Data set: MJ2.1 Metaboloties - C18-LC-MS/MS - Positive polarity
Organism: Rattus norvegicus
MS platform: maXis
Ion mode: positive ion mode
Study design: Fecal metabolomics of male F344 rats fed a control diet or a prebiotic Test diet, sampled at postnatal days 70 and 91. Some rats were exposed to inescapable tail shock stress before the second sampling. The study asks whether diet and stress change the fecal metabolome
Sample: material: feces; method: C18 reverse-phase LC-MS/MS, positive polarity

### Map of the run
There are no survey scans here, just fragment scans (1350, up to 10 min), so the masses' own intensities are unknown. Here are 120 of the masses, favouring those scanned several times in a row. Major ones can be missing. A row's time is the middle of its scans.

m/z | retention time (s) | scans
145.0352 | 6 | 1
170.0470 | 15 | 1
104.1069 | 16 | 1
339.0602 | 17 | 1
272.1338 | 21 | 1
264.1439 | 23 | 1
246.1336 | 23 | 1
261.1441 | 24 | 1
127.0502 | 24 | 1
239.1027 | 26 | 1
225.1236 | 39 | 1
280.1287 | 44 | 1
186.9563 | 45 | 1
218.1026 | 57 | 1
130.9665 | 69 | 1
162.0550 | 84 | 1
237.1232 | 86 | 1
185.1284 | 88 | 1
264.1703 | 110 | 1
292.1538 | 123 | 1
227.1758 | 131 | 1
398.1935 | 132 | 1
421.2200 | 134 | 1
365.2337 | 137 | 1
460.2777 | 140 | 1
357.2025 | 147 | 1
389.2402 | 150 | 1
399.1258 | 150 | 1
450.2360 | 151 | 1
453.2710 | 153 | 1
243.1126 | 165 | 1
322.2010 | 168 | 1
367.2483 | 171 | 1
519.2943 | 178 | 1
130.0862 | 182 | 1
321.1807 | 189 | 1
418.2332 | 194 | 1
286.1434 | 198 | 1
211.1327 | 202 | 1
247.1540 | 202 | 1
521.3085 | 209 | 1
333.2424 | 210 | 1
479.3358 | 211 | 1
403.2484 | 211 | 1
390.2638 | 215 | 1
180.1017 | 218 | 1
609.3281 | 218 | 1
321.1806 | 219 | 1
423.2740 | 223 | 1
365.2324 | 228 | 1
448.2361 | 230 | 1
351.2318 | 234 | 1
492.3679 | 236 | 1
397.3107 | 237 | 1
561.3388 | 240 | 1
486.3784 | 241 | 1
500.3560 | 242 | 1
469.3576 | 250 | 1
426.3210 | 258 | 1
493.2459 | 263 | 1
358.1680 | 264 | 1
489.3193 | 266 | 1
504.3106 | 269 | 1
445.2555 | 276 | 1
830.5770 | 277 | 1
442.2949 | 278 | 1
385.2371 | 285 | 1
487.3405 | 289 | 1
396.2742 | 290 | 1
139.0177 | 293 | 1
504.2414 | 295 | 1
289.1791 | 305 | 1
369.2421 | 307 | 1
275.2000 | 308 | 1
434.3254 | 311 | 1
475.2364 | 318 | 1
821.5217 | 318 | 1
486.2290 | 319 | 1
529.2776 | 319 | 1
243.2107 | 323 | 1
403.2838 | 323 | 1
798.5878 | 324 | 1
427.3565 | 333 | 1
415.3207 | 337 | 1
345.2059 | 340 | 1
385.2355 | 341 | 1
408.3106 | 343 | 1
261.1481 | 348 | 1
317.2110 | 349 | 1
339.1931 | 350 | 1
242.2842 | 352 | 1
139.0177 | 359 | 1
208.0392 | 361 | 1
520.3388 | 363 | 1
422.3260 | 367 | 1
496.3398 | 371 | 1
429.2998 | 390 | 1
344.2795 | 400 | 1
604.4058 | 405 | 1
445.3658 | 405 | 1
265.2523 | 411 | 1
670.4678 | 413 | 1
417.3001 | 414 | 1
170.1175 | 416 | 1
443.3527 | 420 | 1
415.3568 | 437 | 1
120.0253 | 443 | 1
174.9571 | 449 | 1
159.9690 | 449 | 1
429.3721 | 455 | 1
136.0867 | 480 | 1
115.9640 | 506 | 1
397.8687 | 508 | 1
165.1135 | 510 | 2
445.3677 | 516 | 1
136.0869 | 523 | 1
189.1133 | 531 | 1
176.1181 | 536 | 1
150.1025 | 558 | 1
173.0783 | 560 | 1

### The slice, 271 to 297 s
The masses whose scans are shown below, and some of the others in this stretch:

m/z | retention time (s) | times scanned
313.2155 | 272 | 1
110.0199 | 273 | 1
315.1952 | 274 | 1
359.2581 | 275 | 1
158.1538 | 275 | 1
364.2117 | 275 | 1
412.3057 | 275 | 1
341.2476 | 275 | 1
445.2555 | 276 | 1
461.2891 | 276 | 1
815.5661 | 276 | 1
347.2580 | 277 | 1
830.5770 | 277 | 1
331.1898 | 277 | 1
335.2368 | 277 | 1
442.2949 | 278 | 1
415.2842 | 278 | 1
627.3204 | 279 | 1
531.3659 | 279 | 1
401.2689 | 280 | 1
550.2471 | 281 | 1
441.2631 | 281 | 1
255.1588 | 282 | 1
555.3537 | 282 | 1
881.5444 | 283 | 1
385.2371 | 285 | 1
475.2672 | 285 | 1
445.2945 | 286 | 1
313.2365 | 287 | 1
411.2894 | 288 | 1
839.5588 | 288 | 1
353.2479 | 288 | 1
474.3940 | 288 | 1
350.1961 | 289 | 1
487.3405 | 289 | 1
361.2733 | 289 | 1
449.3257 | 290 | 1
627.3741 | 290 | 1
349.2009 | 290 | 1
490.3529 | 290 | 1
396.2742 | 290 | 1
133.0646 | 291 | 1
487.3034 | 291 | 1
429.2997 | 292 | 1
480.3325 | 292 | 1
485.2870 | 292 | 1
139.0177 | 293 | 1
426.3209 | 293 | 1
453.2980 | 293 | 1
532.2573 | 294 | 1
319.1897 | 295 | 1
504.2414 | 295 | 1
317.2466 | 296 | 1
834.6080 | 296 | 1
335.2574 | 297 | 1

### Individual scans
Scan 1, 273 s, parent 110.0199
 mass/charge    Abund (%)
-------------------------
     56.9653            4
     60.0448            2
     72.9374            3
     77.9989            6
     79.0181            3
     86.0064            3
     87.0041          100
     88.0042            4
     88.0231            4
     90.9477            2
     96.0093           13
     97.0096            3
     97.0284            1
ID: Likely inorganic or metal-containing ion. This scan alone may not settle the call.

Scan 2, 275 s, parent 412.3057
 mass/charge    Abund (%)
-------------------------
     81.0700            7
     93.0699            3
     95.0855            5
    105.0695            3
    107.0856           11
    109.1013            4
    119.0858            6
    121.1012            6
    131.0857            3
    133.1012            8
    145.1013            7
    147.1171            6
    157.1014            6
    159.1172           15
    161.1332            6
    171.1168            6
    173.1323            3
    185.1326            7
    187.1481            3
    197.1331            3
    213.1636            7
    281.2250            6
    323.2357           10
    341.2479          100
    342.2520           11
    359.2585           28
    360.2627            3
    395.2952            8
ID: [M+NH4]+ of C23H38O5; best candidate, uncertain: Norcholic acid, CC(CC(=O)O)C1CCC2C3C(O)CC4CC(O)CCC4(C)C3CC(O)C12C. Class: Steroids and steroid derivatives.
Peak assignments:
- 81.0700 = C6H9+
- 95.0855 = C7H11+
- 107.0856 = C8H11+
- 119.0858 = C9H11+
- 121.1012 = C9H13+
- 133.1012 = C10H13+
- 145.1013 = C11H13+
- 147.1171 = C11H15+
- 157.1014 = C12H13+
- 159.1172 = C12H15+
- 161.1332 = C12H17+
- 171.1168 = C13H15+
- 185.1326 = C14H17+
- 213.1636 = C16H21+
- 323.2357 = C23H31O+
- 341.2479 = C23H33O2+
- 359.2585 = C23H35O3+ (loss of 2 H2O + NH3)
Chance of each structure for C23H38O5 [M+NH4]+:
- Norcholic acid, CC(CC(=O)O)C1CCC2C3C(O)CC4CC(O)CCC4(C)C3CC(O)C12C (0.52)
- CC(CCC(=O)O)C1CCC2C1C(O)CC1C2C(O)CC2CC(O)CCC21C (0.08)
- CC(CCC(=O)O)C1CCC2C3C(O)CC4CC(O)CCC4C3CC(O)C12C (0.05)
- Noravicholic acid, CC(CC(=O)O)C1C(O)CC2C3C(O)CC4CC(O)CCC4(C)C3CCC21C (0.04)
- CC(CCC(=O)O)C1C(O)CC2C1CCC1C2C(O)CC2CC(O)CCC21C (0.04)
- other (0.27)

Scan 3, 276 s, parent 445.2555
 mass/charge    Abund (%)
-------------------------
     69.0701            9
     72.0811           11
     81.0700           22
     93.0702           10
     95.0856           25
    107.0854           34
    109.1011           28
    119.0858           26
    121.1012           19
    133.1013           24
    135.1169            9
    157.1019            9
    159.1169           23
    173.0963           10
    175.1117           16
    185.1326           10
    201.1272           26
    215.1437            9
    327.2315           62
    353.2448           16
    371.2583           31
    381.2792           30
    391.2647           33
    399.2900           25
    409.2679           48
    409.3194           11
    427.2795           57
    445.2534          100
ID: Fragments with one fitting formula: 159.1169 C12H15+, 157.1019 C12H13+, 135.1169 C10H15+, 133.1013 C10H13+, 121.1012 C9H13+, 119.0858 C9H11+, 109.1011 C8H13+, 107.0854 C8H11+, 95.0856 C7H11+, 93.0702 C7H9+, 81.0700 C6H9+, 72.0811 C4H10N+, 69.0701 C5H9+.

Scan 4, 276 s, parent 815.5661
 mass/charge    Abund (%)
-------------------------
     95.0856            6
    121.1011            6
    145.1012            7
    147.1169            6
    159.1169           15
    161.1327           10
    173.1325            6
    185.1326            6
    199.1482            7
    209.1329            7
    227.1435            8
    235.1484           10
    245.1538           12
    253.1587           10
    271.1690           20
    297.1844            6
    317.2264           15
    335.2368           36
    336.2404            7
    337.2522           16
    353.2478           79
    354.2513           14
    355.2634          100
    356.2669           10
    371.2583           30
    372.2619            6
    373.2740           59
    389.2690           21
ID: Fragments with one fitting formula: 173.1325 C13H17+, 161.1327 C12H17+, 159.1169 C12H15+, 147.1169 C11H15+, 145.1012 C11H13+, 121.1011 C9H13+, 95.0856 C7H11+.

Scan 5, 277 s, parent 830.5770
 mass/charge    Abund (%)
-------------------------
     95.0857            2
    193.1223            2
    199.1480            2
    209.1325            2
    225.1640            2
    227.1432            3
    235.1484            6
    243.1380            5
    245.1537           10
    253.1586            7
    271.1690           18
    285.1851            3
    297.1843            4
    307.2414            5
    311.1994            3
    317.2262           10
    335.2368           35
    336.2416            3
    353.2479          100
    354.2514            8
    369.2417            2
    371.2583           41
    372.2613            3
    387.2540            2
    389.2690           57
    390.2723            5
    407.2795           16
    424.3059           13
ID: [2M+NH4]+ of C24H38O5; probably 3-Dehydrocholic acid, CC(CCC(=O)O)C1CCC2C3C(O)CC4CC(=O)CCC4(C)C3CC(O)C12C or a near isomer. Class: Steroids and steroid derivatives. This ion alone may not settle the call.
Peak assignments:
- 235.1484 = C18H19+
- 243.1380 = C16H19O2+
- 245.1537 = C16H21O2+
- 253.1586 = C18H21O+
- 271.1690 = C18H23O2+
- 297.1843 = C20H25O2+
- 307.2414 = C23H31+
- 317.2262 = C24H29+
- 335.2368 = C24H31O+
- 353.2479 = C24H33O2+
- 371.2583 = C24H35O3+
- 389.2690 = C24H37O4+
- 407.2795 = C24H39O5+
- 424.3059 = C24H42NO5+

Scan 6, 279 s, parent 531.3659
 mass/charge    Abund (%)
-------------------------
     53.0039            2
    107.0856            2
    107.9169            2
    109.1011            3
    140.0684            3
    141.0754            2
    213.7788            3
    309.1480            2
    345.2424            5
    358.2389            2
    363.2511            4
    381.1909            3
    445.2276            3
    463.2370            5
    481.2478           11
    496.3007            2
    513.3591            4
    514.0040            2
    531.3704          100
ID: Fragments with one fitting formula: 109.1011 C8H13+, 107.0856 C8H11+.

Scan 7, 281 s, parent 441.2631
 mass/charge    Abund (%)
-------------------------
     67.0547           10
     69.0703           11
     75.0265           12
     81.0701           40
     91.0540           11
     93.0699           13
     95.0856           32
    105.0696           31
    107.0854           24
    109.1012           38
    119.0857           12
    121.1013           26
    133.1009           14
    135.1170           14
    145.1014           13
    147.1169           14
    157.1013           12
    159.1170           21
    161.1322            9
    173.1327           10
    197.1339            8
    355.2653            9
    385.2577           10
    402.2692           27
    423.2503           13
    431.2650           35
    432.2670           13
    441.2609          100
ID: Fragments with one fitting formula: 173.1327 C13H17+, 161.1322 C12H17+, 159.1170 C12H15+, 157.1013 C12H13+, 147.1169 C11H15+, 145.1014 C11H13+, 135.1170 C10H15+, 133.1009 C10H13+, 121.1013 C9H13+, 119.0857 C9H11+, 109.1012 C8H13+, 107.0854 C8H11+, 105.0696 C8H9+, 95.0856 C7H11+, 93.0699 C7H9+, 91.0540 C7H7+, 81.0701 C6H9+, 69.0703 C5H9+, 67.0547 C5H7+.

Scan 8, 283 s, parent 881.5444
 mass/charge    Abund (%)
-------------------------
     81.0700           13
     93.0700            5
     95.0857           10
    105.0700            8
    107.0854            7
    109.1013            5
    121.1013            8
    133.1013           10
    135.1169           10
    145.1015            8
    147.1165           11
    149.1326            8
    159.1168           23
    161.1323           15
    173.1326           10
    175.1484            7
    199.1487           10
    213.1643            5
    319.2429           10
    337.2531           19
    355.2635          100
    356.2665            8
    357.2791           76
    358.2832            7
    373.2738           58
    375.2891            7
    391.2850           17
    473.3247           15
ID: Fragments with one fitting formula: 173.1326 C13H17+, 161.1323 C12H17+, 159.1168 C12H15+, 149.1326 C11H17+, 147.1165 C11H15+, 145.1015 C11H13+, 135.1169 C10H15+, 133.1013 C10H13+, 121.1013 C9H13+, 109.1013 C8H13+, 107.0854 C8H11+, 105.0700 C8H9+, 95.0857 C7H11+, 93.0700 C7H9+, 81.0700 C6H9+.

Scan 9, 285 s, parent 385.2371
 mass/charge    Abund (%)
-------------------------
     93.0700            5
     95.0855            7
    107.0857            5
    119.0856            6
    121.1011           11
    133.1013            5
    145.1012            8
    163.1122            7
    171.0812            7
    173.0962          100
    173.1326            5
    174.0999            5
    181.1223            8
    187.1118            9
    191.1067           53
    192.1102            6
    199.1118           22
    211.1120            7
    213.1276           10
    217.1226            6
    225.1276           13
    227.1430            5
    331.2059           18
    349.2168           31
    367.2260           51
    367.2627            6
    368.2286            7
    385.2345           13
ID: Composition C24H33O4+; not identified further. Class: Steroids and steroid derivatives.
Peak assignments:
- 93.0700 = C7H9+
- 95.0855 = C7H11+
- 107.0857 = C8H11+
- 119.0856 = C9H11+
- 121.1011 = C9H13+
- 133.1013 = C10H13+
- 145.1012 = C11H13+
- 163.1122 = C11H15O+
- 171.0812 = C12H11O+
- 173.0962 = C12H13O+
- 173.1326 = C13H17+
- 181.1223 = C11H17O2+
- 187.1118 = C13H15O+ (loss of C11H18O3)
- 191.1067 = C12H15O2+ (loss of C12H18O2)
- 199.1118 = C14H15O+ (loss of C10H18O3)
- 211.1120 = C15H15O+ (loss of C9H18O3)
- 213.1276 = C15H17O+ (loss of C9H16O3)
- 217.1226 = C14H17O2+ (loss of C10H16O2)
- 225.1276 = C16H17O+ (loss of C8H16O3)
- 227.1430 = C16H19O+ (loss of C8H14O3)
- 331.2059 = C24H27O+ (loss of 3 H2O)
- 349.2168 = C24H29O2+ (loss of 2 H2O)
- 367.2260 = C24H31O3+ (loss of H2O)
- 385.2345 = C24H33O4+ (precursor)
Chance of each structure for C24H32O4 [M+H]+:
- 12alpha-Hydroxy-3-oxochola-1,4,6-trien-24-oic Acid, CC(CCC(=O)O)C1CCC2C3C=CC4=CC(=O)C=CC4(C)C3CC(O)C12C (0.17)
- other (0.83)

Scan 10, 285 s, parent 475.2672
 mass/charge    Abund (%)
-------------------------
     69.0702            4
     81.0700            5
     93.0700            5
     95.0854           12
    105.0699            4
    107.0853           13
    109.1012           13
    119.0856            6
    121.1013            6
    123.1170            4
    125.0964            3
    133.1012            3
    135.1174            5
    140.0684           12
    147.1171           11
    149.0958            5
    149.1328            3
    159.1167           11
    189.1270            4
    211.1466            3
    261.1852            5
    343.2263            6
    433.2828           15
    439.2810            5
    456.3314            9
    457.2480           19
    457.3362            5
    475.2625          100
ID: Mass differences fit C5H8O4 to 343.2263. Fragments with one fitting formula: 159.1167 C12H15+, 149.1328 C11H17+, 147.1171 C11H15+, 135.1174 C10H15+, 133.1012 C10H13+, 125.0964 C8H13O+, 123.1170 C9H15+, 121.1013 C9H13+, 119.0856 C9H11+, 109.1012 C8H13+, 107.0853 C8H11+, 105.0699 C8H9+, 95.0854 C7H11+, 93.0700 C7H9+, 81.0700 C6H9+, 69.0702 C5H9+.

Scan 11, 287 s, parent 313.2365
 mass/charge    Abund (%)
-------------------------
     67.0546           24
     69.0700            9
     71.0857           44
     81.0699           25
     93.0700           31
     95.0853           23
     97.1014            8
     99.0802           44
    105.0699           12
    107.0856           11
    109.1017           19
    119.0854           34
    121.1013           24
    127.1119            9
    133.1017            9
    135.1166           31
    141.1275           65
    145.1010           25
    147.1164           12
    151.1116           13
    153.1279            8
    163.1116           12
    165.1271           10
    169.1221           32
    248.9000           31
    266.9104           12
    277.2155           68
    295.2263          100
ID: Composition C18H33O4+; not identified further.
Peak assignments:
- 67.0546 = C5H7+
- 69.0700 = C5H9+
- 71.0857 = C5H11+
- 81.0699 = C6H9+
- 93.0700 = C7H9+
- 95.0853 = C7H11+
- 97.1014 = C7H13+
- 99.0802 = C6H11O+
- 105.0699 = C8H9+
- 107.0856 = C8H11+
- 109.1017 = C8H13+
- 119.0854 = C9H11+
- 121.1013 = C9H13+ (loss of C9H20O4)
- 127.1119 = C8H15O+ (loss of C10H18O3)
- 133.1017 = C10H13+
- 135.1166 = C10H15+ (loss of C8H18O4)
- 141.1275 = C9H17O+ (loss of C9H16O3)
- 145.1010 = C11H13+
- 147.1164 = C11H15+
- 151.1116 = C10H15O+ (loss of C8H18O3)
- 153.1279 = C10H17O+ (loss of C8H16O3)
- 163.1116 = C11H15O+
- 165.1271 = C11H17O+ (loss of C7H16O3)
- 169.1221 = C10H17O2+ (loss of C8H16O2)
- 277.2155 = C18H29O2+ (loss of 2 H2O)
- 295.2263 = C18H31O3+ (loss of H2O)

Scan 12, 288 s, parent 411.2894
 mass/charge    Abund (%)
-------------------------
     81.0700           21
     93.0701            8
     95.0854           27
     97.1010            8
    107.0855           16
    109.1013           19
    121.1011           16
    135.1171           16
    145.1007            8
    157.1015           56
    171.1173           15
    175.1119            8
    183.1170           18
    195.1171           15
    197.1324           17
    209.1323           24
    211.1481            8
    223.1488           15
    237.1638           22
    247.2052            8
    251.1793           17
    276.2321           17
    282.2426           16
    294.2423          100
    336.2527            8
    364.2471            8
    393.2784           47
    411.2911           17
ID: Composition C27H39O3+; not identified further.
Peak assignments:
- 81.0700 = C6H9+
- 93.0701 = C7H9+
- 95.0854 = C7H11+
- 97.1010 = C7H13+
- 107.0855 = C8H11+
- 109.1013 = C8H13+
- 121.1011 = C9H13+
- 135.1171 = C10H15+
- 145.1007 = C11H13+
- 157.1015 = C12H13+
- 171.1173 = C13H15+
- 175.1119 = C12H15O+
- 183.1170 = C14H15+
- 195.1171 = C15H15+
- 197.1324 = C15H17+
- 209.1323 = C16H17+
- 211.1481 = C16H19+
- 223.1488 = C17H19+ (loss of C10H20O3)
- 237.1638 = C18H21+ (loss of C9H18O3)
- 247.2052 = C17H27O+ (loss of C10H12O2)
- 251.1793 = C19H23+ (loss of C8H16O3)
- 393.2784 = C27H37O2+ (loss of H2O)
- 411.2911 = C27H39O3+ (precursor)

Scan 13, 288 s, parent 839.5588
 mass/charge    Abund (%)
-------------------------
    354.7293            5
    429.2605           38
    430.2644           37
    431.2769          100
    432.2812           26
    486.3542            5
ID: Composition C48H80NaO10+; not identified further. Class: Steroids and steroid derivatives.
Peak assignments:
- 429.2605 = C24H38NaO5+
- 431.2769 = C24H40NaO5+

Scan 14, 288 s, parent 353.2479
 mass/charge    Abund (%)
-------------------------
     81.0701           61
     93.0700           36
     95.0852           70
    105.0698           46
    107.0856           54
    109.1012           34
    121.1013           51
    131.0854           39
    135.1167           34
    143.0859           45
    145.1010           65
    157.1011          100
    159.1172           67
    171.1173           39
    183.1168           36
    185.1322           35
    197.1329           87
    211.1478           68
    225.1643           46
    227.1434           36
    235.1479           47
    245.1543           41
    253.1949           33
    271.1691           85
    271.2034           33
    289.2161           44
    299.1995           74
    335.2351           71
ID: Composition C24H33O2+; not identified further. Class: Steroids and steroid derivatives.
Peak assignments:
- 81.0701 = C6H9+
- 93.0700 = C7H9+
- 95.0852 = C7H11+
- 105.0698 = C8H9+
- 107.0856 = C8H11+
- 109.1012 = C8H13+
- 121.1013 = C9H13+
- 131.0854 = C10H11+
- 135.1167 = C10H15+
- 143.0859 = C11H11+
- 145.1010 = C11H13+
- 157.1011 = C12H13+ (loss of C12H20O2)
- 159.1172 = C12H15+ (loss of C12H18O2)
- 171.1173 = C13H15+ (loss of C11H18O2)
- 183.1168 = C14H15+ (loss of C10H18O2)
- 185.1322 = C14H17+ (loss of C10H16O2)
- 197.1329 = C15H17+ (loss of C9H16O2)
- 211.1478 = C16H19+ (loss of C8H14O2)
- 225.1643 = C17H21+ (loss of C7H12O2)
- 227.1434 = C16H19O+ (loss of C8H14O)
- 235.1479 = C18H19+ (loss of C6H14O2)
- 245.1543 = C16H21O2+ (loss of C8H12)
- 253.1949 = C19H25+ (loss of C5H8O2)
- 271.1691 = C18H23O2+ (loss of C6H10)
- 289.2161 = C19H29O2+ (loss of C5H4)
- 299.1995 = C20H27O2+ (loss of C4H6)

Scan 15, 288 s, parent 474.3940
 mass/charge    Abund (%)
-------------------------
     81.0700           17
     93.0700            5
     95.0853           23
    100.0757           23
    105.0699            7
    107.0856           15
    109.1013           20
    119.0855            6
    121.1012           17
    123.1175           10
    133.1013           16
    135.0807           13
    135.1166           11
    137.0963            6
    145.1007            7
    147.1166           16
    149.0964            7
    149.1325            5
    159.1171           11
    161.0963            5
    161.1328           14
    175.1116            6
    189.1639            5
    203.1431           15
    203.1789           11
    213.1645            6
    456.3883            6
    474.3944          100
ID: Composition C30H52NO3+; not identified further.
Peak assignments:
- 81.0700 = C6H9+
- 93.0700 = C7H9+
- 95.0853 = C7H11+
- 105.0699 = C8H9+
- 107.0856 = C8H11+
- 109.1013 = C8H13+
- 119.0855 = C9H11+
- 121.1012 = C9H13+
- 123.1175 = C9H15+
- 133.1013 = C10H13+
- 135.0807 = C9H11O+
- 135.1166 = C10H15+
- 137.0963 = C9H13O+
- 145.1007 = C11H13+
- 147.1166 = C11H15+
- 149.0964 = C10H13O+
- 149.1325 = C11H17+
- 159.1171 = C12H15+
- 161.0963 = C11H13O+
- 161.1328 = C12H17+
- 175.1116 = C12H15O+
- 189.1639 = C14H21+
- 203.1431 = C14H19O+
- 203.1789 = C15H23+
- 213.1645 = C16H21+
- 474.3944 = C30H52NO3+ (precursor)

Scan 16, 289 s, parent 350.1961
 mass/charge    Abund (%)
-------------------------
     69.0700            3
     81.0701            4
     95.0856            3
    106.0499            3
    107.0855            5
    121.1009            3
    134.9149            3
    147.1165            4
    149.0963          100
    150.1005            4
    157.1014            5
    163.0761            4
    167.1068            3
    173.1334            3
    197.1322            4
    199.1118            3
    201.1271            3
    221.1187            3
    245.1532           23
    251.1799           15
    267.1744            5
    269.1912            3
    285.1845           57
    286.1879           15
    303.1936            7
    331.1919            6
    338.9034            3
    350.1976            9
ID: Fragments with one fitting formula: 149.0963 C10H13O+. Tentative formulas, best first: C19H28NO5+ 0.44.

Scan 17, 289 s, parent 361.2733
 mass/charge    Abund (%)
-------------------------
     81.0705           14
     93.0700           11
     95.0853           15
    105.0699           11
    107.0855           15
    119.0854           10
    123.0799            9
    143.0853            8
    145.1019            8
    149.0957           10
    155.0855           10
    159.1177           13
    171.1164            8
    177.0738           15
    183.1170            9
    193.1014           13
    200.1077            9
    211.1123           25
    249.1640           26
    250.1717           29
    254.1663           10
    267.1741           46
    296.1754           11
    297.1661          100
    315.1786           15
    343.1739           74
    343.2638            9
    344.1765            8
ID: Tentative composition C23H37O3+. Some main peaks are unassigned, so the spectrum may be mixed.

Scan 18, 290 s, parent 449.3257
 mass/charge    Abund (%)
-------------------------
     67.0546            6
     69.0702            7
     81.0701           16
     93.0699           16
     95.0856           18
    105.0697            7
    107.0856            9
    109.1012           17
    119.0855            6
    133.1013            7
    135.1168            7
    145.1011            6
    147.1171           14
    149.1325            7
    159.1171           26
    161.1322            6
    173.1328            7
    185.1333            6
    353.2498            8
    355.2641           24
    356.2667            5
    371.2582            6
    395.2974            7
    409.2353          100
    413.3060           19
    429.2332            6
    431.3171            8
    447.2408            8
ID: Composition C27H45O5+; not identified further. Class: Steroids and steroid derivatives.
Peak assignments:
- 67.0546 = C5H7+
- 69.0702 = C5H9+
- 81.0701 = C6H9+
- 93.0699 = C7H9+
- 95.0856 = C7H11+
- 105.0697 = C8H9+
- 107.0856 = C8H11+
- 109.1012 = C8H13+
- 119.0855 = C9H11+
- 133.1013 = C10H13+
- 135.1168 = C10H15+
- 145.1011 = C11H13+
- 147.1171 = C11H15+
- 149.1325 = C11H17+
- 159.1171 = C12H15+
- 161.1322 = C12H17+
- 173.1328 = C13H17+
- 185.1333 = C14H17+
- 355.2641 = C24H35O2+
- 371.2582 = C24H35O3+
- 413.3060 = C27H41O3+ (loss of 2 H2O)
- 431.3171 = C27H43O4+ (loss of H2O)

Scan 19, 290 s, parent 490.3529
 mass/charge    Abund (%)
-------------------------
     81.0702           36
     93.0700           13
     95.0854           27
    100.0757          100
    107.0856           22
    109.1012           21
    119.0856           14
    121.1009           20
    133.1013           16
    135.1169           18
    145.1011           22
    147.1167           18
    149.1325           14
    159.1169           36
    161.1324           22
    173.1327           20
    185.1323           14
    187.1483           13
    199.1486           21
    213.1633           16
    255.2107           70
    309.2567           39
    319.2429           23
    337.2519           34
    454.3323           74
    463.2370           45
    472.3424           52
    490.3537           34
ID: C29H48NO5+; most likely C29H47NO5 as [M+H]+. No structure assigned. Class: Steroids and steroid derivatives.
Peak assignments:
- 81.0702 = C6H9+
- 93.0700 = C7H9+
- 95.0854 = C7H11+
- 100.0757 = C5H10NO+
- 107.0856 = C8H11+
- 109.1012 = C8H13+
- 119.0856 = C9H11+
- 121.1009 = C9H13+
- 133.1013 = C10H13+
- 135.1169 = C10H15+
- 145.1011 = C11H13+
- 147.1167 = C11H15+
- 149.1325 = C11H17+
- 159.1169 = C12H15+
- 161.1324 = C12H17+
- 173.1327 = C13H17+
- 185.1323 = C14H17+
- 187.1483 = C14H19+
- 199.1486 = C15H19+
- 213.1633 = C16H21+
- 255.2107 = C19H27+
- 309.2567 = C23H33+ (loss of C6H15NO5)
- 454.3323 = C29H44NO3+ (loss of 2 H2O)
- 472.3424 = C29H46NO4+ (loss of H2O)
- 490.3537 = C29H48NO5+ (precursor)
Chance of each structure for C29H47NO5 [M+H]+:
- CC(=CCC(=O)NC(C(=O)O)C(C)C)C1CCC2C3C(O)CC4CC(O)CCC4(C)C3CCC12C (in silico) (0.18)
- other (0.82)

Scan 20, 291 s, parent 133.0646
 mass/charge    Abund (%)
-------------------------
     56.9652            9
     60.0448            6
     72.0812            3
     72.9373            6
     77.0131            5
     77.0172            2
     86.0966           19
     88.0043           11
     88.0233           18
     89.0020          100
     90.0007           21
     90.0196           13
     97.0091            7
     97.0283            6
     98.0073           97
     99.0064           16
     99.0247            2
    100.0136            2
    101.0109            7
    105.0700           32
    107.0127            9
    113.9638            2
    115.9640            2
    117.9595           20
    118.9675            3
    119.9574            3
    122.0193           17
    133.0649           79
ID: Mass differences fit CO to 105.0700. Fragments with one fitting formula: 105.0700 C8H9+, 86.0966 C5H12N+.

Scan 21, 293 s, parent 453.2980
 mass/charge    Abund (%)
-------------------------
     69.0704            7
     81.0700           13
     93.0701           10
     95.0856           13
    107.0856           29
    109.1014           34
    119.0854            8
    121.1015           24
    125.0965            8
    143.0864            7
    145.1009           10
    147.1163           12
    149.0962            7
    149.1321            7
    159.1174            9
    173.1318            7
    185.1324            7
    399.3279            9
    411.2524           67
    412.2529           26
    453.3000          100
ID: C27H42NaO4+; most likely C27H42O4 as [M+Na]+. No structure assigned.
Peak assignments:
- 69.0704 = C5H9+
- 81.0700 = C6H9+
- 93.0701 = C7H9+
- 95.0856 = C7H11+
- 107.0856 = C8H11+
- 109.1014 = C8H13+
- 119.0854 = C9H11+
- 121.1015 = C9H13+
- 125.0965 = C8H13O+
- 143.0864 = C11H11+
- 145.1009 = C11H13+
- 147.1163 = C11H15+
- 149.0962 = C10H13O+
- 149.1321 = C11H17+
- 159.1174 = C12H15+
- 173.1318 = C13H17+
- 185.1324 = C14H17+
- 411.2524 = C24H36NaO4+ (loss of C3H6)
- 453.3000 = C27H42NaO4+ (precursor)
Chance of each structure for C27H42O4 [M+Na]+:
- CC(C)OC(=O)CCC(C)C1CCC2C3C(=O)CC4CC(=O)CCC4(C)C3CCC12C (0.07)
- dihydroxy-24-oxocalciol, C=C1C(=CC=C2CCCC3(C)C2CCC3C(C)CCC(=O)C(C)(C)O)CC(O)CC1O (0.06)
- 23S,25-dihydroxy-24-oxocholecalciferol, C=C1CCC(O)CC1=CC=C1CCCC2(C)C1CCC2C(C)CC(O)C(=O)C(C)(C)O (0.04)
- other (0.83)

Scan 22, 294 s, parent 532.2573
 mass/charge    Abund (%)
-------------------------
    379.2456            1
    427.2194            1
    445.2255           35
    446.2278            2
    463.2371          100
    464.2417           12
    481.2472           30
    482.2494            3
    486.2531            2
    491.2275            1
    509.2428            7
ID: Tentative formulas, best first: C25H42NO9S+ 0.38.

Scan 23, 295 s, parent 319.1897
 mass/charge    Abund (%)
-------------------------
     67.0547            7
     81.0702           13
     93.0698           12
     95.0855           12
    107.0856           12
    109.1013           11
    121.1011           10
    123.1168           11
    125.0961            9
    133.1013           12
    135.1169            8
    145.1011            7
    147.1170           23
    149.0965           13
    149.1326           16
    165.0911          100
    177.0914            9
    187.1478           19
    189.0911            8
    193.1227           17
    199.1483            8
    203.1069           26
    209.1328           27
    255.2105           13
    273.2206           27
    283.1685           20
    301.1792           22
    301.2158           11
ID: Composition C19H27O4+; not identified further. This scan alone may not settle the call.
Peak assignments:
- 67.0547 = C5H7+
- 81.0702 = C6H9+
- 93.0698 = C7H9+
- 95.0855 = C7H11+
- 107.0856 = C8H11+
- 109.1013 = C8H13+
- 121.1011 = C9H13+ (loss of C10H14O4)
- 123.1168 = C9H15+ (loss of C10H12O4)
- 125.0961 = C8H13O+ (loss of C11H14O3)
- 133.1013 = C10H13+ (loss of C9H14O4)
- 135.1169 = C10H15+ (loss of C9H12O4)
- 145.1011 = C11H13+ (loss of C8H14O4)
- 147.1170 = C11H15+ (loss of C8H12O4)
- 149.0965 = C10H13O+ (loss of C9H14O3)
- 149.1326 = C11H17+ (loss of C8H10O4)
- 165.0911 = C10H13O2+ (loss of C9H14O2)
- 177.0914 = C11H13O2+ (loss of C8H14O2)
- 187.1478 = C14H19+ (loss of C5H8O4)
- 189.0911 = C12H13O2+ (loss of C7H14O2)
- 193.1227 = C12H17O2+ (loss of C7H10O2)
- 199.1483 = C15H19+ (loss of C4H8O4)
- 203.1069 = C13H15O2+ (loss of C6H12O2)
- 209.1328 = C16H17+
- 283.1685 = C19H23O2+ (loss of 2 H2O)
- 301.1792 = C19H25O3+ (loss of H2O)

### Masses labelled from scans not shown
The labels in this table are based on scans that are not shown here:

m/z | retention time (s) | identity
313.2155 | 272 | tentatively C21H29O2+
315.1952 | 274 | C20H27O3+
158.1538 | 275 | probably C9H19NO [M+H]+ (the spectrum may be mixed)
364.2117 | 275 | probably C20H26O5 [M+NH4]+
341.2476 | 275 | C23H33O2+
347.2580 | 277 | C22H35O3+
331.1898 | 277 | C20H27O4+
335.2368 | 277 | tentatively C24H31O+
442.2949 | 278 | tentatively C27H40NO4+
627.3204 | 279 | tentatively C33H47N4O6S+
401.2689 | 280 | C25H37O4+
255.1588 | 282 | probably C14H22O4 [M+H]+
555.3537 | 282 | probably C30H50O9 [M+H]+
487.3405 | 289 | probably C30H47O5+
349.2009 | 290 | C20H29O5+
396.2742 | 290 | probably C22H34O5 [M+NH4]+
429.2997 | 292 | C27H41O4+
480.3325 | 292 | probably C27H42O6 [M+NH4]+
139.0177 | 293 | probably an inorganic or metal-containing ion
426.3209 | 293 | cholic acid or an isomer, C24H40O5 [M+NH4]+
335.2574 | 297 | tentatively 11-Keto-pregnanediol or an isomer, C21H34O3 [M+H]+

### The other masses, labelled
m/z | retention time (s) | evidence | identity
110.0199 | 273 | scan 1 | probably an inorganic or metal-containing ion
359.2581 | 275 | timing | probably [M+H-2H2O]+ of the molecule that gives 412.3057 (tentatively Norcholic acid)
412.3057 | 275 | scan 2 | tentatively Norcholic acid, C23H38O5 [M+NH4]+
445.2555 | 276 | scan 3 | unknown
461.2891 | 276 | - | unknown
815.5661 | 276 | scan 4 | unknown
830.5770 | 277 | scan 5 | likely 3-Dehydrocholic acid or an isomer, C24H38O5 [2M+NH4]+
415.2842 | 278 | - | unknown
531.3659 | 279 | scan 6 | unknown
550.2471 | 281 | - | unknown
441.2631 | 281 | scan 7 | unknown
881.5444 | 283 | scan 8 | unknown
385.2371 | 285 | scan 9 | C24H33O4+
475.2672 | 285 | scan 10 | unknown
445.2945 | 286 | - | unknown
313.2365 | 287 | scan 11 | C18H33O4+
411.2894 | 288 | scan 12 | C27H39O3+
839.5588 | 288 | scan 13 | C48H80NaO10+
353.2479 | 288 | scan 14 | C24H33O2+
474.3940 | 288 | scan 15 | C30H52NO3+
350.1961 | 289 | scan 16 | unknown
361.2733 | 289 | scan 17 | tentatively C23H37O3+ (the spectrum may be mixed)
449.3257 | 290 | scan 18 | C27H45O5+
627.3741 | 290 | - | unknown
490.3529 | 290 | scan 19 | probably C29H47NO5 [M+H]+
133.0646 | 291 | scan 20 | unknown
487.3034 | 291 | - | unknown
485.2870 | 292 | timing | probably [M+Na]+ of the molecule that gives 480.3325 (C27H42O6)
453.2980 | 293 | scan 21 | probably C27H42O4 [M+Na]+
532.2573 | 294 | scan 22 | unknown
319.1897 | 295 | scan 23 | probably C19H27O4+
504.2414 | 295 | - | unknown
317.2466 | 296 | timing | probably [M+H-H2O]+ of the molecule that gives 335.2574 (tentatively 11-Keto-pregnanediol or an isomer)
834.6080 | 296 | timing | probably [2M+NH4]+ of the molecule that gives 426.3209 (cholic acid or an isomer)

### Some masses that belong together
- At 275 s, 2 masses probably come from one molecule, tentatively Norcholic acid (C23H38O5): 412.3057 [M+NH4]+ and 359.2581 [M+H-2H2O]+.
- At 292 s, 2 masses probably come from one molecule, C27H42O6: 480.3325 [M+NH4]+ and 485.2870 [M+Na]+.
- At 293 s, 2 masses probably come from one molecule, cholic acid or an isomer (C24H40O5): 426.3209 [M+NH4]+ and 834.6080 [2M+NH4]+.
- At 297 s, 2 masses probably come from one molecule, tentatively 11-Keto-pregnanediol or an isomer (C21H34O3): 335.2574 [M+H]+ and 317.2466 [M+H-H2O]+.